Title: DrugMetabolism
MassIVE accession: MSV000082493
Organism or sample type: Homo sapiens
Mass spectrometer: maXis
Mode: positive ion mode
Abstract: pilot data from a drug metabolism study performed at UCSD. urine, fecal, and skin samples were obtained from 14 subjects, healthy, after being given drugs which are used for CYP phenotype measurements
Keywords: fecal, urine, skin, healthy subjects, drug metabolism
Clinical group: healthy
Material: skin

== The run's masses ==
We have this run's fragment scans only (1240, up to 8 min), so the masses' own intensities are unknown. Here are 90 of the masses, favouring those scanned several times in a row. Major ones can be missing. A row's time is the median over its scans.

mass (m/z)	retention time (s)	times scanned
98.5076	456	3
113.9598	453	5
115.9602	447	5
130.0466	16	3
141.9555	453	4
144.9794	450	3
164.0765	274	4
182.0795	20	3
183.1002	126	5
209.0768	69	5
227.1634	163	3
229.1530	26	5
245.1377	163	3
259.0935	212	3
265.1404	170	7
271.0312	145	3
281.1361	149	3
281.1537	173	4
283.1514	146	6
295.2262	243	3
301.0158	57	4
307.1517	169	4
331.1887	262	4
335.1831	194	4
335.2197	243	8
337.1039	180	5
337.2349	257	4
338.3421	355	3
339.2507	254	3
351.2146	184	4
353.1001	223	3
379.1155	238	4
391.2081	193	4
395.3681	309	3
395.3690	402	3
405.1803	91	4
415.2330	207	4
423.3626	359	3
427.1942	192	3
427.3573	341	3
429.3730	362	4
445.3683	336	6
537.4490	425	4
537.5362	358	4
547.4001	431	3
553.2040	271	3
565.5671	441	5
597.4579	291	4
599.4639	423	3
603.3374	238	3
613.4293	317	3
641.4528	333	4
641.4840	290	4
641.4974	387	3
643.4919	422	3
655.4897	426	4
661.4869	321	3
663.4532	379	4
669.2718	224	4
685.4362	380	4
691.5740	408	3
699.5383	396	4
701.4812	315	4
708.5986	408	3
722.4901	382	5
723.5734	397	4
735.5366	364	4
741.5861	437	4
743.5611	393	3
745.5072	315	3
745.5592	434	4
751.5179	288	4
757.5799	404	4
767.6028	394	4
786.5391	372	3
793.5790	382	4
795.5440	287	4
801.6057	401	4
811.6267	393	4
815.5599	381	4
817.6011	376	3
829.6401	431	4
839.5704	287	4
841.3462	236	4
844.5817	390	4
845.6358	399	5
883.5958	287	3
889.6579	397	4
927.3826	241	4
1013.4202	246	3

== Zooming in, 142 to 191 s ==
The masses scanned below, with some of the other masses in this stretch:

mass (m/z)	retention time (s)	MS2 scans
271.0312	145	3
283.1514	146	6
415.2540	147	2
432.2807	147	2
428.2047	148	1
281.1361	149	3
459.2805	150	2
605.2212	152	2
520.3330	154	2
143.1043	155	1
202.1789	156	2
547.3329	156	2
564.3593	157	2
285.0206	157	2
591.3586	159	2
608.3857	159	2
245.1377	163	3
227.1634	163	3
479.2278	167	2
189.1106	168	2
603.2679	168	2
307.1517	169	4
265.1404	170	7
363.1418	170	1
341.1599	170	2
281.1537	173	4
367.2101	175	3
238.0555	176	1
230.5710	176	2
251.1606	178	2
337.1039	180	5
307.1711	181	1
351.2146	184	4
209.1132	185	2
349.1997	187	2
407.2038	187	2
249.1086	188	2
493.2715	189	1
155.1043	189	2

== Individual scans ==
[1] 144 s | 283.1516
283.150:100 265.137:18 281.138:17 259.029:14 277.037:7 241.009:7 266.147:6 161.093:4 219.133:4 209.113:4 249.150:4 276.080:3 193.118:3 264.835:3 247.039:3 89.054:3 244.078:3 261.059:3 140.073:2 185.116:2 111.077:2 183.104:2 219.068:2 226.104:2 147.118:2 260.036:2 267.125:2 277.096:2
Best ion formula, uncertain: C15H23O5+. This scan alone may not settle the call.

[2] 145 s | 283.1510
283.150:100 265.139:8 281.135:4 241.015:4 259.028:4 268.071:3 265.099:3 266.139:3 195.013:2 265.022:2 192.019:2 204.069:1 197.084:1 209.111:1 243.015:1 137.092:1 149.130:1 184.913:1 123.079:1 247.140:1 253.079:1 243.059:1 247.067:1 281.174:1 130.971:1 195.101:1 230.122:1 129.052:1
Best ion formula, uncertain: C15H23O5+. This scan alone may not settle the call.

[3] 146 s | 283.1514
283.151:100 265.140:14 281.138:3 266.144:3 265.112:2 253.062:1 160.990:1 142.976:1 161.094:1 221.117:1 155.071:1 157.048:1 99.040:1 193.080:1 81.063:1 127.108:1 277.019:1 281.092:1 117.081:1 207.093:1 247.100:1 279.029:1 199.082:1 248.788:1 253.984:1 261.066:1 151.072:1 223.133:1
Best ion formula, uncertain: C15H23O5+. This scan alone may not settle the call.
Assigned peaks: 283.151: C15H23O5+ (precursor) | 265.140: C15H21O4+ loss of H2O | 223.133: C13H19O3+ loss of C2H4O2 | 221.117: C13H17O3+ loss of C2H6O2 | 161.094: C11H13O+ loss of C4H10O4 | 157.048: C7H9O4+ loss of C8H14O | 155.071: C8H11O3+ loss of C7H12O2
Chance of each structure for C15H22O5 [M+H]+: artemisinin, CC1CCC2C(C)C(=O)OC3OC4(C)CCC1C32OO4, p=11% | 11-O-debenzoyltashironin, CC1CCC2(O)C13CC(=O)C1(C)C(O)(OCC21C)C3O, p=5% | C=C1C(O)OC2OC3(C)CCC4C(C)CCC1C24OO3, p=4% | none of these, p=80%

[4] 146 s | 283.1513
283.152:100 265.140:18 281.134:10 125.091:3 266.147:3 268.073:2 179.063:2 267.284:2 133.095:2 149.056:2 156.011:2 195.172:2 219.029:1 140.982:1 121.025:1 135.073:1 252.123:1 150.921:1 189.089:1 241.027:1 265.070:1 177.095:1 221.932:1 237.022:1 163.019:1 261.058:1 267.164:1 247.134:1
Best ion formula, uncertain: C15H23O5+. This scan alone may not settle the call.
Assigned peaks: 283.152: C15H23O5+ (precursor) | 265.140: C15H21O4+ loss of H2O | 247.134: C15H19O3+ loss of 2 H2O | 195.172: C13H23O+ loss of C2O4 | 189.089: C12H13O2+
Chance of each structure for C15H22O5 [M+H]+: artemisinin, CC1CCC2C(C)C(=O)OC3OC4(C)CCC1C32OO4, p=11% | 11-O-debenzoyltashironin, CC1CCC2(O)C13CC(=O)C1(C)C(O)(OCC21C)C3O, p=5% | C=C1C(O)OC2OC3(C)CCC4C(C)CCC1C24OO3, p=4% | none of these, p=80%

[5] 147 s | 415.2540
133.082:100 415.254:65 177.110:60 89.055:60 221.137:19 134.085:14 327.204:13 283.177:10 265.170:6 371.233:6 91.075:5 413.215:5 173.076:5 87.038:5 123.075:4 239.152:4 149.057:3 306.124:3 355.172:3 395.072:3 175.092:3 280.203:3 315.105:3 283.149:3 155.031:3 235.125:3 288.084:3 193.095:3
The ion is C18H39O10+. This scan alone may not settle the call. Some main peaks are unassigned, so the spectrum may be mixed.

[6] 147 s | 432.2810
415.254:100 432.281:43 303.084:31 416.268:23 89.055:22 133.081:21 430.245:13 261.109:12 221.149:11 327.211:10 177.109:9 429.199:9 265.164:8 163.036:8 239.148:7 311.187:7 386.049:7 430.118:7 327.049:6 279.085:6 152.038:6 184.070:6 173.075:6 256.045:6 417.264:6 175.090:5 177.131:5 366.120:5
Best ion formula, uncertain: C18H42NO10+. This ion alone may not settle the call.

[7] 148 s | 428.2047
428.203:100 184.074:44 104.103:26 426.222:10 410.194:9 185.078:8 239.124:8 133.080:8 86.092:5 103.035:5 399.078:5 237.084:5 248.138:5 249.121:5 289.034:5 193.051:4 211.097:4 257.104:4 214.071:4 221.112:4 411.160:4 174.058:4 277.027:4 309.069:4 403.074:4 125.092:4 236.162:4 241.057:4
Best ion formula, uncertain: C17H35NO9P+. This scan alone may not settle the call.

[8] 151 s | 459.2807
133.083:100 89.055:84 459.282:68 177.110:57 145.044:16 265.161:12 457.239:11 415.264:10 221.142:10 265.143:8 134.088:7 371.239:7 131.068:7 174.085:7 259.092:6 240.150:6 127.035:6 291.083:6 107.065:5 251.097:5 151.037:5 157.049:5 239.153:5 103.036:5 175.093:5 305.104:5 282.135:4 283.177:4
The ion is C20H43O11+. Some main peaks are unassigned, so the spectrum may be mixed.

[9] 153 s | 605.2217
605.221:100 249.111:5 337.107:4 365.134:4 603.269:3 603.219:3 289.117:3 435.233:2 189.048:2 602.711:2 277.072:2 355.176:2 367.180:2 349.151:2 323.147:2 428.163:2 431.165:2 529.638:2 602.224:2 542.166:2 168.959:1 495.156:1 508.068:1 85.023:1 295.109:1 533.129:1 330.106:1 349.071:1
Tentatively Lyoniresinol 9'-glucoside, COc1cc(C2c3c(cc(OC)c(O)c3OC)CC(CO)C2COC2OC(CO)C(O)C(O)C2O)cc(OC)c1O or a related isomer (C28H38O13, [M+Na]+). This scan alone may not settle the call.
Assigned peaks: 533.129: C23H26NaO13+ loss of C5H12 | 365.134: C20H22NaO5+ | 355.176: C18H27O7+ | 349.151: C15H25O9+ | 349.071: C11H18NaO11+ | 337.107: C11H22NaO10+ | 289.117: C18H18NaO2+

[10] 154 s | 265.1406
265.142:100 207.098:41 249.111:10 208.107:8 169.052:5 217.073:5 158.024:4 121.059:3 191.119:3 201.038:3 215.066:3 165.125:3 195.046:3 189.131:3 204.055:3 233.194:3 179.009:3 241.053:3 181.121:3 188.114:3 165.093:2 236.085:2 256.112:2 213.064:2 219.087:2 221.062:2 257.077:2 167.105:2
Best ion formula, uncertain: C15H21O4+. This scan alone may not settle the call.

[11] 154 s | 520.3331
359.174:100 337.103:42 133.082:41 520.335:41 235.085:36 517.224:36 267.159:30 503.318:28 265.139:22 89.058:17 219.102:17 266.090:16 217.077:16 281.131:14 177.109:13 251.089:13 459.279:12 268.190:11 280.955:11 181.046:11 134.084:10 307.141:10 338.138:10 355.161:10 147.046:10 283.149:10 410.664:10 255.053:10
Best ion formula, uncertain: C22H50NO12+. This scan alone may not settle the call.

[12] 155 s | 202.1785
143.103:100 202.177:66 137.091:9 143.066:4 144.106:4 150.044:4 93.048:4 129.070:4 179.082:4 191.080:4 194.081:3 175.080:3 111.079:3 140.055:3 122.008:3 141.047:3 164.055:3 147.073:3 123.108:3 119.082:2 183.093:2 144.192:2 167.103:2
The ion is C11H24NO2+. This scan alone may not settle the call. Some main peaks are unassigned, so the spectrum may be mixed.

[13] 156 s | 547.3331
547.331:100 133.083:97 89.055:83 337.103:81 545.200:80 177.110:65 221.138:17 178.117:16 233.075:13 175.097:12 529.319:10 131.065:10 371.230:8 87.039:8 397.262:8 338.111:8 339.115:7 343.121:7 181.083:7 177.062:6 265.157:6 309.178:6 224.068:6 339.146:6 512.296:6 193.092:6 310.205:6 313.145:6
The ion is C24H51O13+. Some main peaks are unassigned, so the spectrum may be mixed.

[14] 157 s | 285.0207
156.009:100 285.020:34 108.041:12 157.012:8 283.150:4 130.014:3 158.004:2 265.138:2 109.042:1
Likely Sulfachloropyridazine, Nc1ccc(S(=O)(=O)Nc2ccc(Cl)nn2)cc1 (C10H9ClN4O2S, [M+H]+). Class: Benzene and substituted derivatives.
Chance of each structure for C10H9ClN4O2S [M+H]+: Sulfachloropyridazine, Nc1ccc(S(=O)(=O)Nc2ccc(Cl)nn2)cc1, p=90% | Sulfaclozine, Nc1ccc(S(=O)(=O)Nc2cncc(Cl)n2)cc1, p=4% | none of these, p=6%

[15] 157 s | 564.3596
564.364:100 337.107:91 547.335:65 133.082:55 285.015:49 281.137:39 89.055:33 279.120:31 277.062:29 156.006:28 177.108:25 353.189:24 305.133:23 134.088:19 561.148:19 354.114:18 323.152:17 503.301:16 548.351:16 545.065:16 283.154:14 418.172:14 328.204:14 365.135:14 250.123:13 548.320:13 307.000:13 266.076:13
Losses from the precursor: NH3 to 547.335.

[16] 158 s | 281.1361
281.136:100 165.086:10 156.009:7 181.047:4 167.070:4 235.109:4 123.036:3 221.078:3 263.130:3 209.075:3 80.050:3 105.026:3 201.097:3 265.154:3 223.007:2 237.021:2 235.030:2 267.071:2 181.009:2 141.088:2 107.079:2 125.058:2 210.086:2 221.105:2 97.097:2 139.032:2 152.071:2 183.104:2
Best ion formula, uncertain: C15H21O5+. This scan alone may not settle the call.

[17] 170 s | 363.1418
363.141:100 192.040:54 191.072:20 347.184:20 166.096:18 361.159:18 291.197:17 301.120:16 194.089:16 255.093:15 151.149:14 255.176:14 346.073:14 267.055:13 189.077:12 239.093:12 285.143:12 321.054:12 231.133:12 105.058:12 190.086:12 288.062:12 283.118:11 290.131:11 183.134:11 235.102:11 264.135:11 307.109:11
Best ion formula, uncertain: C19H23O7+. This scan alone may not settle the call.

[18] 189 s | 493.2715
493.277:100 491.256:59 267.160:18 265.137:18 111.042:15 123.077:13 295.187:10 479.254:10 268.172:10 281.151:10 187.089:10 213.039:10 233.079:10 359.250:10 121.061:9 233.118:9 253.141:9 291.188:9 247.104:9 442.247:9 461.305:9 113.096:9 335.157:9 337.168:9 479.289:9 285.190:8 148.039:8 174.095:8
Candidate ion formulas, none certain: C26H41N2O5S+ 0.17.

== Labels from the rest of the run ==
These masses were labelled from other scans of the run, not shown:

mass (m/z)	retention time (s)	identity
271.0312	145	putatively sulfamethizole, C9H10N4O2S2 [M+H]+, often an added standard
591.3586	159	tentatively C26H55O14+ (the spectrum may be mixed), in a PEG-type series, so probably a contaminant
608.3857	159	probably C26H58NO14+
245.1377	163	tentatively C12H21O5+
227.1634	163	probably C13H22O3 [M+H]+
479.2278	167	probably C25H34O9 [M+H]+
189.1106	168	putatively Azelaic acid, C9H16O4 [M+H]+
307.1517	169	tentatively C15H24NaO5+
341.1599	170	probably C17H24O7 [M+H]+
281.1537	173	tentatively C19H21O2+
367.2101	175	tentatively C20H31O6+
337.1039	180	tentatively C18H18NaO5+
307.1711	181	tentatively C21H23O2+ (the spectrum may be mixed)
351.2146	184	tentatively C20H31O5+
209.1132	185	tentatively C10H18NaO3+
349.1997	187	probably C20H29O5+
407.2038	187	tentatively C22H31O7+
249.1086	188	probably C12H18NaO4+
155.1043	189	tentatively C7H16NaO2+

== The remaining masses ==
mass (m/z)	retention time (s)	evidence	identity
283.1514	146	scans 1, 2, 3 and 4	tentatively C15H23O5+
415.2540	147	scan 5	probably C18H39O10+ (the spectrum may be mixed), in a PEG-type series, so probably a contaminant
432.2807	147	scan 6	tentatively C18H42NO10+
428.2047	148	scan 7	tentatively C17H35NO9P+
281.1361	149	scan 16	tentatively C15H21O5+
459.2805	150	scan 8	probably C20H43O11+ (the spectrum may be mixed), in a PEG-type series, so probably a contaminant
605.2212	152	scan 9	tentatively Lyoniresinol 9'-glucoside or an isomer, C28H38O13 [M+Na]+
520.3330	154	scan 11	tentatively C22H50NO12+
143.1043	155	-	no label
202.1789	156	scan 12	probably C11H24NO2+ (the spectrum may be mixed)
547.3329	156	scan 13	probably C24H51O13+ (the spectrum may be mixed), in a PEG-type series, so probably a contaminant
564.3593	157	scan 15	no label
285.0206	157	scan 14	likely Sulfachloropyridazine, C10H9ClN4O2S [M+H]+, often an added standard
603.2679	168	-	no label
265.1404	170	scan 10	tentatively C15H21O4+
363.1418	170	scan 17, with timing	tentatively C19H23O7+, though it may just be [M+Na]+ of the molecule that gives 341.1599 (C17H24O7)
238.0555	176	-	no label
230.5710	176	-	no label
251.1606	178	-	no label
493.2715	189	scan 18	no label